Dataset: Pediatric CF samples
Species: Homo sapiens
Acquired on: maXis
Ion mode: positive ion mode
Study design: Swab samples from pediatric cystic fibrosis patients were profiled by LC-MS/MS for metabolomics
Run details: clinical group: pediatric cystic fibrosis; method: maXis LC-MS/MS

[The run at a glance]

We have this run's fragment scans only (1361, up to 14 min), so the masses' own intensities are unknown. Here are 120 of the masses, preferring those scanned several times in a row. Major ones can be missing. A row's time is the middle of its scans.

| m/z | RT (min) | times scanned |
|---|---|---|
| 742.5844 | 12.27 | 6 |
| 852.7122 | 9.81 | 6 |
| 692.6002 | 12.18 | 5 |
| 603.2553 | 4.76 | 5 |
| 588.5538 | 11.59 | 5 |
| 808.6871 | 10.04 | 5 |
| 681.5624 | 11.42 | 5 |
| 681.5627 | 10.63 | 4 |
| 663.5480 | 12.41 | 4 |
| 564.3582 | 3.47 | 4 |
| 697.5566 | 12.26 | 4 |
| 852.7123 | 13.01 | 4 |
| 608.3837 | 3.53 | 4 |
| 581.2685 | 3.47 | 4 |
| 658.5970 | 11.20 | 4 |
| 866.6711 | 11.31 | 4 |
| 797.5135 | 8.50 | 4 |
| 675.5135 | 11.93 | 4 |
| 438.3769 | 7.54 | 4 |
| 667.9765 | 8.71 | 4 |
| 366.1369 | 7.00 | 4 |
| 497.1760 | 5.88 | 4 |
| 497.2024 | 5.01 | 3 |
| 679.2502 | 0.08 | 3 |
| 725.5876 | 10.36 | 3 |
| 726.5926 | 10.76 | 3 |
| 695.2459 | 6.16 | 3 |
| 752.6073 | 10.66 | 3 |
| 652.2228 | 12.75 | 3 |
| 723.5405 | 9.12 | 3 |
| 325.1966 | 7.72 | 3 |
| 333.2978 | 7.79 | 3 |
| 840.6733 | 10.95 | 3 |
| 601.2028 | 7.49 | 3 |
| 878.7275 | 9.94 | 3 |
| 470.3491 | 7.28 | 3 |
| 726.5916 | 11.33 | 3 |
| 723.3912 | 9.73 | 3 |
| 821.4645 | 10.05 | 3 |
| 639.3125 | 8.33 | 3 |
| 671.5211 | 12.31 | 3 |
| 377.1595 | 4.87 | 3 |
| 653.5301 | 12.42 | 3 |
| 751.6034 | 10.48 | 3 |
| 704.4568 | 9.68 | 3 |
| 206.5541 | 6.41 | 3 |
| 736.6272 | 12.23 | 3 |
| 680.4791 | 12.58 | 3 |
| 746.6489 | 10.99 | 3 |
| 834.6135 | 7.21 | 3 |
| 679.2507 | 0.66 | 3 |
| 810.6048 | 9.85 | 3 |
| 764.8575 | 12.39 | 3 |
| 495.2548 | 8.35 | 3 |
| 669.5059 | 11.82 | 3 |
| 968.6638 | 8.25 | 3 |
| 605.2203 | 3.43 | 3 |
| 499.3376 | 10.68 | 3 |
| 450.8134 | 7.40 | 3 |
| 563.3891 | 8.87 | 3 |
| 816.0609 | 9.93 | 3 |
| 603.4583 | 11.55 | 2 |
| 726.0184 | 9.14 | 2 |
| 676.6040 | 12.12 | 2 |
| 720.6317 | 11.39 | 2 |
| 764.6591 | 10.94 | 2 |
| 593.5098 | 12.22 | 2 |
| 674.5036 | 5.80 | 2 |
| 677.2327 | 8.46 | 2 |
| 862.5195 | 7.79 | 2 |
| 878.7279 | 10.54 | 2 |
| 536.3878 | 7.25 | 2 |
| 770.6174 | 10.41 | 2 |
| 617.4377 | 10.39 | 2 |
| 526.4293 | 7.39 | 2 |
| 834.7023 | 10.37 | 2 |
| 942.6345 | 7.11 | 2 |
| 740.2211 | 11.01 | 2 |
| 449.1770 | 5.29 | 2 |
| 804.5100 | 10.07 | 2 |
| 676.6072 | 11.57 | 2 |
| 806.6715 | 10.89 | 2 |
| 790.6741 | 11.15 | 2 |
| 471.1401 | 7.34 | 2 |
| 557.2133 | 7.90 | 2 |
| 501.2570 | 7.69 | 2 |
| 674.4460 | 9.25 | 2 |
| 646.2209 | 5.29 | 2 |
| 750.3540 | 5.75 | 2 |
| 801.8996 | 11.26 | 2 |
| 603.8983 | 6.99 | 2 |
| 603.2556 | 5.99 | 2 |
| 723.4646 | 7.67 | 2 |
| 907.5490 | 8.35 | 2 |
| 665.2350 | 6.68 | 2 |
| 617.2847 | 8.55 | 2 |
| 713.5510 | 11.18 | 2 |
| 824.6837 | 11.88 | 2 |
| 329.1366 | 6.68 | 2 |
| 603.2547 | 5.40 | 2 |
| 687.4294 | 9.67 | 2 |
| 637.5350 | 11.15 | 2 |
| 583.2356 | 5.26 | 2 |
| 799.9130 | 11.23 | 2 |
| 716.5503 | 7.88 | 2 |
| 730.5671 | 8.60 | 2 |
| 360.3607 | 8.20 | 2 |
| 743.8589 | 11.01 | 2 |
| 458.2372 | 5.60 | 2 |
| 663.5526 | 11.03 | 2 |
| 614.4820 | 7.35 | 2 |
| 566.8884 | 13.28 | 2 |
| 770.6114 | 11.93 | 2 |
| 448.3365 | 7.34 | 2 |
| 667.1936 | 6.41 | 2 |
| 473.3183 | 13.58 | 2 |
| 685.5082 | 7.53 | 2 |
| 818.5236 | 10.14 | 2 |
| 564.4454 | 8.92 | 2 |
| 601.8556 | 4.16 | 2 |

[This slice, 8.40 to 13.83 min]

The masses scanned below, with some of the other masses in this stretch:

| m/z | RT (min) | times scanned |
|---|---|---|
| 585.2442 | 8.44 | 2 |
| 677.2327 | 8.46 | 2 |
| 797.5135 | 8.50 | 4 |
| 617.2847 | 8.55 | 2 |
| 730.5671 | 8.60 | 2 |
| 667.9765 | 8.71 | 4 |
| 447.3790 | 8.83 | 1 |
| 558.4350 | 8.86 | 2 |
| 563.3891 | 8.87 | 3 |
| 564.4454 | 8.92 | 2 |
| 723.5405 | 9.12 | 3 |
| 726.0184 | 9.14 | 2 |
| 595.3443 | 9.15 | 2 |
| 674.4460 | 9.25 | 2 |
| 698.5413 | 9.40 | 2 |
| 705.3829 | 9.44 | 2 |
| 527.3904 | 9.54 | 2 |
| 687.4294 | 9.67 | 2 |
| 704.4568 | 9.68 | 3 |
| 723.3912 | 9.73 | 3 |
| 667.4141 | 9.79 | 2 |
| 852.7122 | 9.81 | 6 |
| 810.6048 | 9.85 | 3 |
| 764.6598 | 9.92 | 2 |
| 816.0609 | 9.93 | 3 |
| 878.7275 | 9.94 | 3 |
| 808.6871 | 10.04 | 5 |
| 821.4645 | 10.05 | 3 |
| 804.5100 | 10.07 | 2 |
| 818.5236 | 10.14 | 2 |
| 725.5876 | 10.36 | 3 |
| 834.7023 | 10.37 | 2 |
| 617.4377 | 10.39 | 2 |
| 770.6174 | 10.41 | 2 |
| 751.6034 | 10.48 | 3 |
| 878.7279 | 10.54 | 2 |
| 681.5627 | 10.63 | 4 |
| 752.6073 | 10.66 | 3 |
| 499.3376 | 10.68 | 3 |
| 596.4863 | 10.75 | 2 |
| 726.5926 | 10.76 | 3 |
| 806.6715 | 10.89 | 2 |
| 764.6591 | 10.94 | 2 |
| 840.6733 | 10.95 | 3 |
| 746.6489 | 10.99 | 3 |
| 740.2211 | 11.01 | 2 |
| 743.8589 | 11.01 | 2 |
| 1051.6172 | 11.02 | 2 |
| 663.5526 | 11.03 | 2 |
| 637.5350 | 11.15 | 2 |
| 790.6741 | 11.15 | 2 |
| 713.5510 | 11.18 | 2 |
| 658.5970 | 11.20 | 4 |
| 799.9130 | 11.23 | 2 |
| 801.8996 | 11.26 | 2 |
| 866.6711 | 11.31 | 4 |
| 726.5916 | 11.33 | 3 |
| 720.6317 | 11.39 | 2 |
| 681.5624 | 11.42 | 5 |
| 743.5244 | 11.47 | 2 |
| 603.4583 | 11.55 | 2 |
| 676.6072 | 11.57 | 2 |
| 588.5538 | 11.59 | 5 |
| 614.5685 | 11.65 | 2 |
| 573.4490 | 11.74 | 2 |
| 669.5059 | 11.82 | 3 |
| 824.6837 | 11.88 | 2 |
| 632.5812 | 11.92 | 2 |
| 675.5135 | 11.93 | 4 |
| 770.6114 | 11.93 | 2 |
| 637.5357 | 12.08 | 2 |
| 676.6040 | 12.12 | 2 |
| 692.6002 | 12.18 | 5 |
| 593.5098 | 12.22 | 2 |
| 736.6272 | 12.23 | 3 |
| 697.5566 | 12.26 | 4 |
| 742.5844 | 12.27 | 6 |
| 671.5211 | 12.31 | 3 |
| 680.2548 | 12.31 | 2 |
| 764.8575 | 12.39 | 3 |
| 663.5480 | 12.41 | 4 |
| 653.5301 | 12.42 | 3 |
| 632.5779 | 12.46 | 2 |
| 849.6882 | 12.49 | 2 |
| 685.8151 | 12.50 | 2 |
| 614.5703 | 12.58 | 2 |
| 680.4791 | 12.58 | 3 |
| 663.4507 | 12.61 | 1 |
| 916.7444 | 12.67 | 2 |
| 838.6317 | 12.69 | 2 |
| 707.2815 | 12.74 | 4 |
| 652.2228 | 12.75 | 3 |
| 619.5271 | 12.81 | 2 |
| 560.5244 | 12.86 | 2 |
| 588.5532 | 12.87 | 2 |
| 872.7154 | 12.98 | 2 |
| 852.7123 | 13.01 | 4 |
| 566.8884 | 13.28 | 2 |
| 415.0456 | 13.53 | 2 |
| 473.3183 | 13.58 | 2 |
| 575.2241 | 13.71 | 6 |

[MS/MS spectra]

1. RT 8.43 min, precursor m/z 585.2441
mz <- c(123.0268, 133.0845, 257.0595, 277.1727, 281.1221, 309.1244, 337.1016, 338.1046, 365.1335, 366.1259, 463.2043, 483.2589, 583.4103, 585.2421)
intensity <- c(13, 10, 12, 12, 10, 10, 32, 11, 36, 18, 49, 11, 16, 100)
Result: Not annotated.

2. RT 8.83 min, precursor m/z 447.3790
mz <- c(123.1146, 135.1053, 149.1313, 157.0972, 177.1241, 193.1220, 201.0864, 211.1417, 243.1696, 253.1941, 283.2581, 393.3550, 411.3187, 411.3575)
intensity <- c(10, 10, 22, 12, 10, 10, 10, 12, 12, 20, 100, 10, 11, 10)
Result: Tentative composition C29H51O3+. A better scan would help confirm this. Much of the strong signal is not assigned to this ion.

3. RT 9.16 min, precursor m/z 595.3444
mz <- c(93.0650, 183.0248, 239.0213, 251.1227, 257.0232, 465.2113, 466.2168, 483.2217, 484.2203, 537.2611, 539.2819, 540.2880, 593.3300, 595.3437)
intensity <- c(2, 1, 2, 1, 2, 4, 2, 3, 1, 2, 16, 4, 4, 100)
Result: Tentative composition C31H48N4NaO6+.
Assigned peaks: 93.0650 = C2H9N2O2+; 251.1227 = C9H19N2O6+; 483.2217 = C23H32N4NaO6+; 539.2819 = C27H40N4NaO6+ loss of C4H8; 595.3437 = precursor

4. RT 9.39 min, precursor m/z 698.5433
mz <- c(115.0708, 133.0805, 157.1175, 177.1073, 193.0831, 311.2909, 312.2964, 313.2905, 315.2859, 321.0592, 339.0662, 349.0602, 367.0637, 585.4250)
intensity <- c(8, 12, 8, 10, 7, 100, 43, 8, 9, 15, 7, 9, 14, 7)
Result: Tentative composition C36H76NO11+. A better scan would help confirm this. Much of the strong signal is not assigned to this ion.

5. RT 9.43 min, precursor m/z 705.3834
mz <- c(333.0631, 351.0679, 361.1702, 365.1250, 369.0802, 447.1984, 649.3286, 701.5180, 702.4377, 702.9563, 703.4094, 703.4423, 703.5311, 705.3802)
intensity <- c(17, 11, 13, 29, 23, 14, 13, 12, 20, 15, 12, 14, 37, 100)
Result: Tentative composition C36H58NaO12+. A better scan would help confirm this.

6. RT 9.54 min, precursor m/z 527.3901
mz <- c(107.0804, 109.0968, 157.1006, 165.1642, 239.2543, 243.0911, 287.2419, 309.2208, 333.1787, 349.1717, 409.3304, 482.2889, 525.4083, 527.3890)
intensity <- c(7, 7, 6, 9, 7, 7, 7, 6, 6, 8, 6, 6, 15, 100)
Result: Composition C28H56NaO7+; not identified further. Another ion of the same compound would help confirm this.

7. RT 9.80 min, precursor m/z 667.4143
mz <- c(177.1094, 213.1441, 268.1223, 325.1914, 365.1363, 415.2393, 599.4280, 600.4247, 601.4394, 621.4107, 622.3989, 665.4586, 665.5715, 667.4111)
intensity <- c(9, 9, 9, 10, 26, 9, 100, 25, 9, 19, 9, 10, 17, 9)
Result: Tentative composition C38H60NaO8+. A better scan would help confirm this.
Assigned peaks: 621.4107 = C37H58NaO6+ loss of CH2O2; 667.4111 = precursor

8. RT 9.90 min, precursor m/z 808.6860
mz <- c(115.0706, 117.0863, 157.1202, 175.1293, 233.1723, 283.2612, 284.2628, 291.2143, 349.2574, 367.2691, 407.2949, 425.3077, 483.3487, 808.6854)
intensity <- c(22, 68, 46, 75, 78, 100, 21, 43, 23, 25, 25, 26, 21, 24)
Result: Tentative composition C45H94NO10+. A better scan would help confirm this. Much of the strong signal is not assigned to this ion.

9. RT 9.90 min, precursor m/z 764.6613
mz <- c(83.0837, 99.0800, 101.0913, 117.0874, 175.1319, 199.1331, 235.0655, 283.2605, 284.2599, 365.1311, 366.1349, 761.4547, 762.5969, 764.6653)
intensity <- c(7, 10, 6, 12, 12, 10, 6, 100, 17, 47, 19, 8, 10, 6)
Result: Tentative composition C43H90NO9+. A better scan would help confirm this.

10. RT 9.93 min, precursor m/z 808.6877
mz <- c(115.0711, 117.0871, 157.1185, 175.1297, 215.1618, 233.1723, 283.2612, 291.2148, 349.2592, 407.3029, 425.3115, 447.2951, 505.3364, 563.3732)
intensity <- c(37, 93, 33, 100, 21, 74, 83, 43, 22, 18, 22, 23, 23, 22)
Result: Tentative composition C45H94NO10+. A better scan would help confirm this. Much of the strong signal is not assigned to this ion.

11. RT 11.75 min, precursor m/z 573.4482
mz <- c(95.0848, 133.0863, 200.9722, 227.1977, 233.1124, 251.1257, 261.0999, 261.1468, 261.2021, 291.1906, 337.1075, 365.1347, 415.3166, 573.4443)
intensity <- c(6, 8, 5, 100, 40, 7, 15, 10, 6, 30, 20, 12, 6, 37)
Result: Small ions: 133.0863 C6H13O3+, 95.0848 C7H11+.

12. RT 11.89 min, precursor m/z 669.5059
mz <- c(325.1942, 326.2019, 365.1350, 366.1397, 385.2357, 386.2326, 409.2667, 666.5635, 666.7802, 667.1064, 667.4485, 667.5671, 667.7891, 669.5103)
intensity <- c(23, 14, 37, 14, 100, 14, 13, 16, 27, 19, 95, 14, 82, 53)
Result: Tentative composition C42H69O6+. A better scan would help confirm this.

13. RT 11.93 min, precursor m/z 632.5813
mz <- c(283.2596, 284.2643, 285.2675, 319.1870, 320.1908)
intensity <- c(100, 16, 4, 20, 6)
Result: Composition C37H78NO6+; not identified further. A better scan would help confirm this. Much of the strong signal is not assigned to this ion.

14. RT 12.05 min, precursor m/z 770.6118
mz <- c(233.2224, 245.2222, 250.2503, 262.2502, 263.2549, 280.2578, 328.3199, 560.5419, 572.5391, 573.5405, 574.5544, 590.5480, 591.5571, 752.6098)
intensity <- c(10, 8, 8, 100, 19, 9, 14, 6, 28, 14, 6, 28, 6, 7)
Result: Composition C44H84NO9+; not identified further. A better scan would help confirm this. Much of the strong signal is not assigned to this ion.

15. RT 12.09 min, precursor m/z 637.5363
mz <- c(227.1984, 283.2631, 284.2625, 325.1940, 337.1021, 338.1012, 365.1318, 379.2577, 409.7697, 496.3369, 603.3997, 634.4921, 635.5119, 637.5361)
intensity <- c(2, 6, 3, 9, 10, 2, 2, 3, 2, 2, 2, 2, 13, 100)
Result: Tentative composition C39H73O6+. A better scan would help confirm this.

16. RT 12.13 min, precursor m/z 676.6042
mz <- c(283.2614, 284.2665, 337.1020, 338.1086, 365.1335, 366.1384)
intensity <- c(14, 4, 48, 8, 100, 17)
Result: Tentative composition C39H82NO7+.

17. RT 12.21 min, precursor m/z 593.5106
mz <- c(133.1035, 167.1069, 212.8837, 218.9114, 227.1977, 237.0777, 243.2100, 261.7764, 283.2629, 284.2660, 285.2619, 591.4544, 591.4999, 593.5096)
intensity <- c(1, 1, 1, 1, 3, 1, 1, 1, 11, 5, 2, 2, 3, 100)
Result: Tentative composition C35H70NaO5+. Another ion of the same compound would help confirm this.

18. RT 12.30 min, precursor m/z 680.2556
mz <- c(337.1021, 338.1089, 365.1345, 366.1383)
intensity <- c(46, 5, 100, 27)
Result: Tentative formulas, best first: C36H39N3NaO9+ 0.09.

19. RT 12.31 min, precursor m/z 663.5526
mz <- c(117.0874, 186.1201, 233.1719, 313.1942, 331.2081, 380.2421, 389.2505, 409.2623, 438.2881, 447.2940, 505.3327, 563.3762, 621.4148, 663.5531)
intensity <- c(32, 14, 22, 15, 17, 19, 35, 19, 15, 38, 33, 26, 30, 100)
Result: Tentative composition C41H75O6+. A better scan would help confirm this. Much of the strong signal is not assigned to this ion.

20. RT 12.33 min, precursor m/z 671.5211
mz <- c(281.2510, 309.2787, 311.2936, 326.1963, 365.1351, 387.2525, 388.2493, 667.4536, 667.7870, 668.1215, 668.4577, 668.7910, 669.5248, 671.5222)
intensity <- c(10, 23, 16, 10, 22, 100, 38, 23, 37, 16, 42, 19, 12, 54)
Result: Tentative composition C42H71O6+.

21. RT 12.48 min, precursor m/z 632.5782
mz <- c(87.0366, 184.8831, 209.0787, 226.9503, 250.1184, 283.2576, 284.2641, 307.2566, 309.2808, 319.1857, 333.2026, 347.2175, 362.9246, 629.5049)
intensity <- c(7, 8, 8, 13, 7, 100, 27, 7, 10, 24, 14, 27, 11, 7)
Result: Composition C37H78NO6+; not identified further. A better scan would help confirm this. Much of the strong signal is not assigned to this ion.

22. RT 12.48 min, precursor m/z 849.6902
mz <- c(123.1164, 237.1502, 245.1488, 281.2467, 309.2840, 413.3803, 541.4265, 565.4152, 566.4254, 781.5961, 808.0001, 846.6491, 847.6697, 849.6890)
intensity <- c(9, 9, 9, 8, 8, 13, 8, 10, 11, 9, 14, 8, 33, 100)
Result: Small ions: 123.1164 C9H15+.

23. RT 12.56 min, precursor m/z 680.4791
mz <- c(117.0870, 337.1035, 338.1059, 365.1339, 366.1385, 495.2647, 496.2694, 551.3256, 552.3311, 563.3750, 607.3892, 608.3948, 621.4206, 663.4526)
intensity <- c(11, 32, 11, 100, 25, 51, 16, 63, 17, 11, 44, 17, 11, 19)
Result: Tentative composition C42H67NO4P+. A better scan would help confirm this.

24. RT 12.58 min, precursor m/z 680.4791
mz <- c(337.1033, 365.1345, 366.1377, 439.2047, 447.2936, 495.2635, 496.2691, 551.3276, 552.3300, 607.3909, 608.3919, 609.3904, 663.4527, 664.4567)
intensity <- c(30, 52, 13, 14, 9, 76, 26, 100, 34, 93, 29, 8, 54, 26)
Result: Likely Tris(2,4-di-tert-butylphenyl)phosphate, CC(C)(C)c1ccc(OP(=O)(Oc2ccc(C(C)(C)C)cc2C(C)(C)C)Oc2ccc(C(C)(C)C)cc2C(C)(C)C)c(C(C)(C)C)c1 (C42H63O4P, [M+NH4]+). Likely class: Organic phosphoric acids and derivatives. A better scan would help confirm this.
Assigned peaks: 495.2635 = C30H40O4P+; 551.3276 = C34H48O4P+; 607.3909 = C38H56O4P+ loss of C4H11N; 663.4527 = C42H64O4P+ loss of NH3
Chance of each structure for C42H63O4P [M+NH4]+: Tris(2,4-di-tert-butylphenyl)phosphate, CC(C)(C)c1ccc(OP(=O)(Oc2ccc(C(C)(C)C)cc2C(C)(C)C)Oc2ccc(C(C)(C)C)cc2C(C)(C)C)c(C(C)(C)C)c1 0.75; none of these 0.25

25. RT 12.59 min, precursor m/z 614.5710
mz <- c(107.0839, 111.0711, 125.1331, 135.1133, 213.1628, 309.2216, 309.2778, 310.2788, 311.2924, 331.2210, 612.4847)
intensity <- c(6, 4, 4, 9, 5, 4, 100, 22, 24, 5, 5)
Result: Likely formula C37H72O5 ([M+NH4]+, ion C37H76NO5+).
Assigned peaks: 125.1331 = C9H17+; 213.1628 = C16H21+; 309.2778 = C20H37O2+; 311.2924 = C20H39O2+

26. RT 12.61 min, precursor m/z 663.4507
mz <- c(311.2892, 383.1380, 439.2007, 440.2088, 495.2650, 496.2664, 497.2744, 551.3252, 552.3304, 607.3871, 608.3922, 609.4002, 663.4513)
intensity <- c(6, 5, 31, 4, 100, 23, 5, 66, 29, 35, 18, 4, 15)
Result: Appears at about the same time as scan 24, and together they fit one molecule, C42H63O4P, as [M+NH4]+ there and [M+H]+ here. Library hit: Tris(2,4-di-tert-butylphenyl)phosphate; C42H63O4P; [M+H]+; CC(C)(C)c1ccc(OP(=O)(Oc2ccc(C(C)(C)C)cc2C(C)(C)C)Oc2ccc(C(C)(C)C)cc2C(C)(C)C)c(C(C)(C)C)c1. Regioisomers cannot be ruled out by MS2.
Assigned peaks: 383.1380 = C22H24O4P+; 439.2007 = C26H32O4P+; 495.2650 = C30H40O4P+; 551.3252 = C34H48O4P+; 607.3871 = C38H56O4P+ loss of C4H8; 663.4513 = precursor

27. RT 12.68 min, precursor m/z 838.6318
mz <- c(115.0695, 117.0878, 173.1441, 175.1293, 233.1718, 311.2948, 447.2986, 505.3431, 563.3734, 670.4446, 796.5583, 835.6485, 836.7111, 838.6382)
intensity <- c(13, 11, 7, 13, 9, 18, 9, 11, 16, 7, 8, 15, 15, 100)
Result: Tentative composition C46H89NNaO10+. Another ion of the same compound would help confirm this.

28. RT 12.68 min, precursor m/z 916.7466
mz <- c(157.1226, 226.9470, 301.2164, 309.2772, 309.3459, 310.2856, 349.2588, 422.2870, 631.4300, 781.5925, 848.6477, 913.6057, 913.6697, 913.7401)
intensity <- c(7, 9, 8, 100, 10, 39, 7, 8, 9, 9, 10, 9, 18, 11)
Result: Small ions: 157.1226 C9H17O2+.

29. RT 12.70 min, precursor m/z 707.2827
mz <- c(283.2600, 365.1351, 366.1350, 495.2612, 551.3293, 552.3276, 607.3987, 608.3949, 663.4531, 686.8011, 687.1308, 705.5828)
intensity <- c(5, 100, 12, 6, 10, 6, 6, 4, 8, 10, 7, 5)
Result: Tentative composition C40H44NaO10+. A better scan would help confirm this.
Assigned peaks: 365.1351 = C20H22NaO5+

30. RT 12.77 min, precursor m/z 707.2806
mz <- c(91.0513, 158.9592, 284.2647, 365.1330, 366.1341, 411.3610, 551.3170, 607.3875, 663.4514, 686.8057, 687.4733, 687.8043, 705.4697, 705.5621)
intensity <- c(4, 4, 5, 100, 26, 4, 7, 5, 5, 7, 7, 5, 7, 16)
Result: Tentative composition C40H44NaO10+.

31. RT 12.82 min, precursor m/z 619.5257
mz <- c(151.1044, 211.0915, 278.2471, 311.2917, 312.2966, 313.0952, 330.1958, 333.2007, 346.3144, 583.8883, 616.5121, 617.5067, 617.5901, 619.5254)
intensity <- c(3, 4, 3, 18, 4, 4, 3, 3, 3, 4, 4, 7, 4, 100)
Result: Tentative composition C39H71O5+. A better scan would help confirm this.

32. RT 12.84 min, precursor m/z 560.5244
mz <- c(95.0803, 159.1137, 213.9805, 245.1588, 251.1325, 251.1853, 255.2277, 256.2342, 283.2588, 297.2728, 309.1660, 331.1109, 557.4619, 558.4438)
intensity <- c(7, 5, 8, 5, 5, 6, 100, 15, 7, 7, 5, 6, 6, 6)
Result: Tentative composition C33H70NO5+. A better scan would help confirm this. Much of the strong signal is not assigned to this ion.

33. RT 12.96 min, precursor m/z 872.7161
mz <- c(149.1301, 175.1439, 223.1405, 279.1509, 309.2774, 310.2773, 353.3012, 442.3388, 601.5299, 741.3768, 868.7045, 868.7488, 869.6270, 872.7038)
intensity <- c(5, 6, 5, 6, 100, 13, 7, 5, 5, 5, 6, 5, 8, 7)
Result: Tentative composition C50H98NO10+.
Assigned peaks: 309.2774 = C20H37O2+
Chance of each structure for C50H94O10 [M+NH4]+: CCCCCCCCC=CCCCCCCCC(=O)OCCOCCOCCOCCOCCOCCOCCOC(=O)CCCCCCCC=CCCCCCCCC 0.14; none of these 0.86

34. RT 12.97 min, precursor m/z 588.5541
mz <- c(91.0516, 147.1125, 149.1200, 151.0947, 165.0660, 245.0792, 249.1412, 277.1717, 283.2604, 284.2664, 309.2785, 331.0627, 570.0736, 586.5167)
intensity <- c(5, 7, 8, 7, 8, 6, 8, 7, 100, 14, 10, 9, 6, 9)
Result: Tentative composition C35H74NO5+. A better scan would help confirm this.

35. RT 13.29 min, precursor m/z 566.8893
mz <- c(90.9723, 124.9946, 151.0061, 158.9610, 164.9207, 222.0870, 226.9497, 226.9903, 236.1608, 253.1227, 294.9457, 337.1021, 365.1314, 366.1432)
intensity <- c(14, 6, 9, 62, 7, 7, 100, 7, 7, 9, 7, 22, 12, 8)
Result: Likely salt cluster ion. A better scan would help confirm this.

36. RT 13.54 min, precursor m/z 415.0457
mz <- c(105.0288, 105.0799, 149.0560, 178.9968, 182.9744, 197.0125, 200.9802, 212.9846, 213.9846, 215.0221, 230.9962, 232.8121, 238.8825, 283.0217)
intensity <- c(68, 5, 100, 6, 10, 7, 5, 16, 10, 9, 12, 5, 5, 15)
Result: Tentative composition C15H16ClN4O6S+.
Assigned peaks: 105.0288 = C2H5N2O3+; 149.0560 = C4H9N2O4+; 197.0125 = C6H5N4O2S+; 200.9802 = C5H2ClN4O3+; 283.0217 = C10H8ClN4O4+
Chance of each structure for C15H15ClN4O6S [M+H]+: CCOC(=O)c1ccccc1S(=O)(=O)NC(=O)Nc1nc(Cl)cc(OC)n1 0.49; none of these 0.51

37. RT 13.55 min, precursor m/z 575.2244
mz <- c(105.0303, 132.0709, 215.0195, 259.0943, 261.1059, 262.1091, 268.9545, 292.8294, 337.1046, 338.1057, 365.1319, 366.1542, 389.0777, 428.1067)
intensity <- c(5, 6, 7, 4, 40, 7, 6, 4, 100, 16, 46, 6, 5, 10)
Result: Likely formula C31H36O9 ([M+Na]+, ion C31H36NaO9+). A better scan would help confirm this.
Assigned peaks: 105.0303 = C5H6NaO+; 259.0943 = C13H16NaO4+

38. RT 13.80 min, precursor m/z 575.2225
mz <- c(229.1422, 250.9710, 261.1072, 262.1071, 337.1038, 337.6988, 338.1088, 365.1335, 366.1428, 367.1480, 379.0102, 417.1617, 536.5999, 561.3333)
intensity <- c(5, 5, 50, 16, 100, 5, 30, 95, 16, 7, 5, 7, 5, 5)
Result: Tentative formulas, best first: C28H35N2O11+ 0.11.

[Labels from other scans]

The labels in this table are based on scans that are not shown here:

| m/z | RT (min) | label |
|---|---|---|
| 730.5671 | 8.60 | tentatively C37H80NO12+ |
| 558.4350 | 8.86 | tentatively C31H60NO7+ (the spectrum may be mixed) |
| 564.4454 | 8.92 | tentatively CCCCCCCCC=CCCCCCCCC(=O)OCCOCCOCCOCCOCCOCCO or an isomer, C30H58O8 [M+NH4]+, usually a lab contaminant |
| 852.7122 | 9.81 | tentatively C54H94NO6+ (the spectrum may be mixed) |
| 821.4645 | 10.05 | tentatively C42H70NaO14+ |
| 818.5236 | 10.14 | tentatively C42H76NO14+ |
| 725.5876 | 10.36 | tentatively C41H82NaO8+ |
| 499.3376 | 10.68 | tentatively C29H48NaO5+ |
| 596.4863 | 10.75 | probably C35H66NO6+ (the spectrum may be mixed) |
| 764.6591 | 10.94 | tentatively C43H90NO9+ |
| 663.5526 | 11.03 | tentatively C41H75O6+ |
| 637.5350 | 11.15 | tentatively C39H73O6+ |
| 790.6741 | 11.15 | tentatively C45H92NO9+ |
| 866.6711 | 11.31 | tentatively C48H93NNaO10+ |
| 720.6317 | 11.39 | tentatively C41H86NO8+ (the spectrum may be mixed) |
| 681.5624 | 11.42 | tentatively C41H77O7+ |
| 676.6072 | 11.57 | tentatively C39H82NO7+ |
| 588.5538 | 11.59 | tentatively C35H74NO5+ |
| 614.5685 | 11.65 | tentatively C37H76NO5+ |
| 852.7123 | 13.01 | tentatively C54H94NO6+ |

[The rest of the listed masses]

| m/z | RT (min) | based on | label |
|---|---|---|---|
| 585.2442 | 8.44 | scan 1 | unknown |
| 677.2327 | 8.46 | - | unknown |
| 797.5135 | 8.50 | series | probably a PEG-type polymer or detergent, in a series 44.026 Da apart in neutral mass |
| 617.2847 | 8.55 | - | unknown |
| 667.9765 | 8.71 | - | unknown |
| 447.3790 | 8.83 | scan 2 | tentatively C29H51O3+ (the spectrum may be mixed) |
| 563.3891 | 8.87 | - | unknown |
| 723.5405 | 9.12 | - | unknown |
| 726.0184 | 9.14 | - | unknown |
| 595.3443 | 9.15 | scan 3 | tentatively C31H48N4NaO6+ |
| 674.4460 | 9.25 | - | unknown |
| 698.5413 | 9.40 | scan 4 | tentatively C36H76NO11+ (the spectrum may be mixed) |
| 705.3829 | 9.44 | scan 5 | tentatively C36H58NaO12+ |
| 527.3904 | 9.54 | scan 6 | probably C28H56NaO7+ |
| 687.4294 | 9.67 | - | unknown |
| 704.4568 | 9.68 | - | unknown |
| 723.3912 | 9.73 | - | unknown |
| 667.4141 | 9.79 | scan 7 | tentatively C38H60NaO8+ |
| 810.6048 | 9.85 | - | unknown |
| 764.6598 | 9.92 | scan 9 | tentatively C43H90NO9+ |
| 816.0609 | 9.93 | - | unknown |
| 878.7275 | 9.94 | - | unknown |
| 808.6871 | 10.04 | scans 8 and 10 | tentatively C45H94NO10+ (the spectrum may be mixed) |
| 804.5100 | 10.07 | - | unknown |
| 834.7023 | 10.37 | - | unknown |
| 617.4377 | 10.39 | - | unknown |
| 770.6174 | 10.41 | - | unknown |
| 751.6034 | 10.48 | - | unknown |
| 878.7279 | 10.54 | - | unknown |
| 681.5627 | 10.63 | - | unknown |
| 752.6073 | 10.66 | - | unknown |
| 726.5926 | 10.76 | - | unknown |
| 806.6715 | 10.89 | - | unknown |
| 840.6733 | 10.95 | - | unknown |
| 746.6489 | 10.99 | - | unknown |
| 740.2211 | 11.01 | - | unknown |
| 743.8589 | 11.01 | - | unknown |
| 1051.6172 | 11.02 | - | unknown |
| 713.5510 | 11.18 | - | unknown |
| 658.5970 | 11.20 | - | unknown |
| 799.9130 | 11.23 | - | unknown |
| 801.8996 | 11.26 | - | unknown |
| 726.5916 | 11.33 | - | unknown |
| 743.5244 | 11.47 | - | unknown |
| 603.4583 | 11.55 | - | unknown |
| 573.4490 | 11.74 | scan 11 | unknown |
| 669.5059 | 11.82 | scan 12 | tentatively C42H69O6+ |
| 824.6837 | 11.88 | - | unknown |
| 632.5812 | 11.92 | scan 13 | probably C37H78NO6+ (the spectrum may be mixed) |
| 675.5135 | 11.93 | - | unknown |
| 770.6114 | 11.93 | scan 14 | probably C44H84NO9+ (the spectrum may be mixed) |
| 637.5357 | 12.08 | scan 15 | tentatively C39H73O6+ |
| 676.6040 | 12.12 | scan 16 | tentatively C39H82NO7+ |
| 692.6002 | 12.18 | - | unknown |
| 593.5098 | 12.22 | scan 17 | tentatively C35H70NaO5+ |
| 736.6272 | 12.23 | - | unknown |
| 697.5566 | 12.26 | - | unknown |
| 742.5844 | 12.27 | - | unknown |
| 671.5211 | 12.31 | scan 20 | tentatively C42H71O6+ |
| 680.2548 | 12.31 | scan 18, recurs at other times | unknown (perhaps background, or a peak's tail) |
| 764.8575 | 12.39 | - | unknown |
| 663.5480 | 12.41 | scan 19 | tentatively C41H75O6+ (the spectrum may be mixed) |
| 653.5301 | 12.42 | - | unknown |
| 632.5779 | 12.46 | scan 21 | probably C37H78NO6+ (the spectrum may be mixed) |
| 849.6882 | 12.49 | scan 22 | unknown |
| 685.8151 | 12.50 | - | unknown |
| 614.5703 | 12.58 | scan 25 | probably C37H72O5 [M+NH4]+ |
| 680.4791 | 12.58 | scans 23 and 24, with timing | probably [M+NH4]+ of the molecule that gives 663.4507 (putatively Tris(2,4-di-tert-butylphenyl)phosphate), usually a lab contaminant |
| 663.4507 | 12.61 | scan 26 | putatively Tris(2,4-di-tert-butylphenyl)phosphate, C42H63O4P [M+H]+, usually a lab contaminant |
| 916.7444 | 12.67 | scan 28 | unknown |
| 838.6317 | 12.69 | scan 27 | tentatively C46H89NNaO10+ |
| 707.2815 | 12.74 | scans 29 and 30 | tentatively C40H44NaO10+ |
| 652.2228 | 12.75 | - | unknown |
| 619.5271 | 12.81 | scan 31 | tentatively C39H71O5+ |
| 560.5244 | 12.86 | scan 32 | tentatively C33H70NO5+ (the spectrum may be mixed) |
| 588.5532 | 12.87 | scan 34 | tentatively C35H74NO5+ |
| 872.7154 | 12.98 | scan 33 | tentatively C50H98NO10+ |
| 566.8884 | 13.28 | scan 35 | probably a salt cluster ion |
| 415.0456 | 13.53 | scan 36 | tentatively C15H16ClN4O6S+ |
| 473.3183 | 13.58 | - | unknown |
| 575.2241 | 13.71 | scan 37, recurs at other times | probably C31H36O9 [M+Na]+ (perhaps background, or a peak's tail) |

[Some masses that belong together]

- At 12.61 min, 2 masses probably come from one molecule, putatively Tris(2,4-di-tert-butylphenyl)phosphate (C42H63O4P), usually a lab contaminant: 663.4507 [M+H]+ and 680.4791 [M+NH4]+.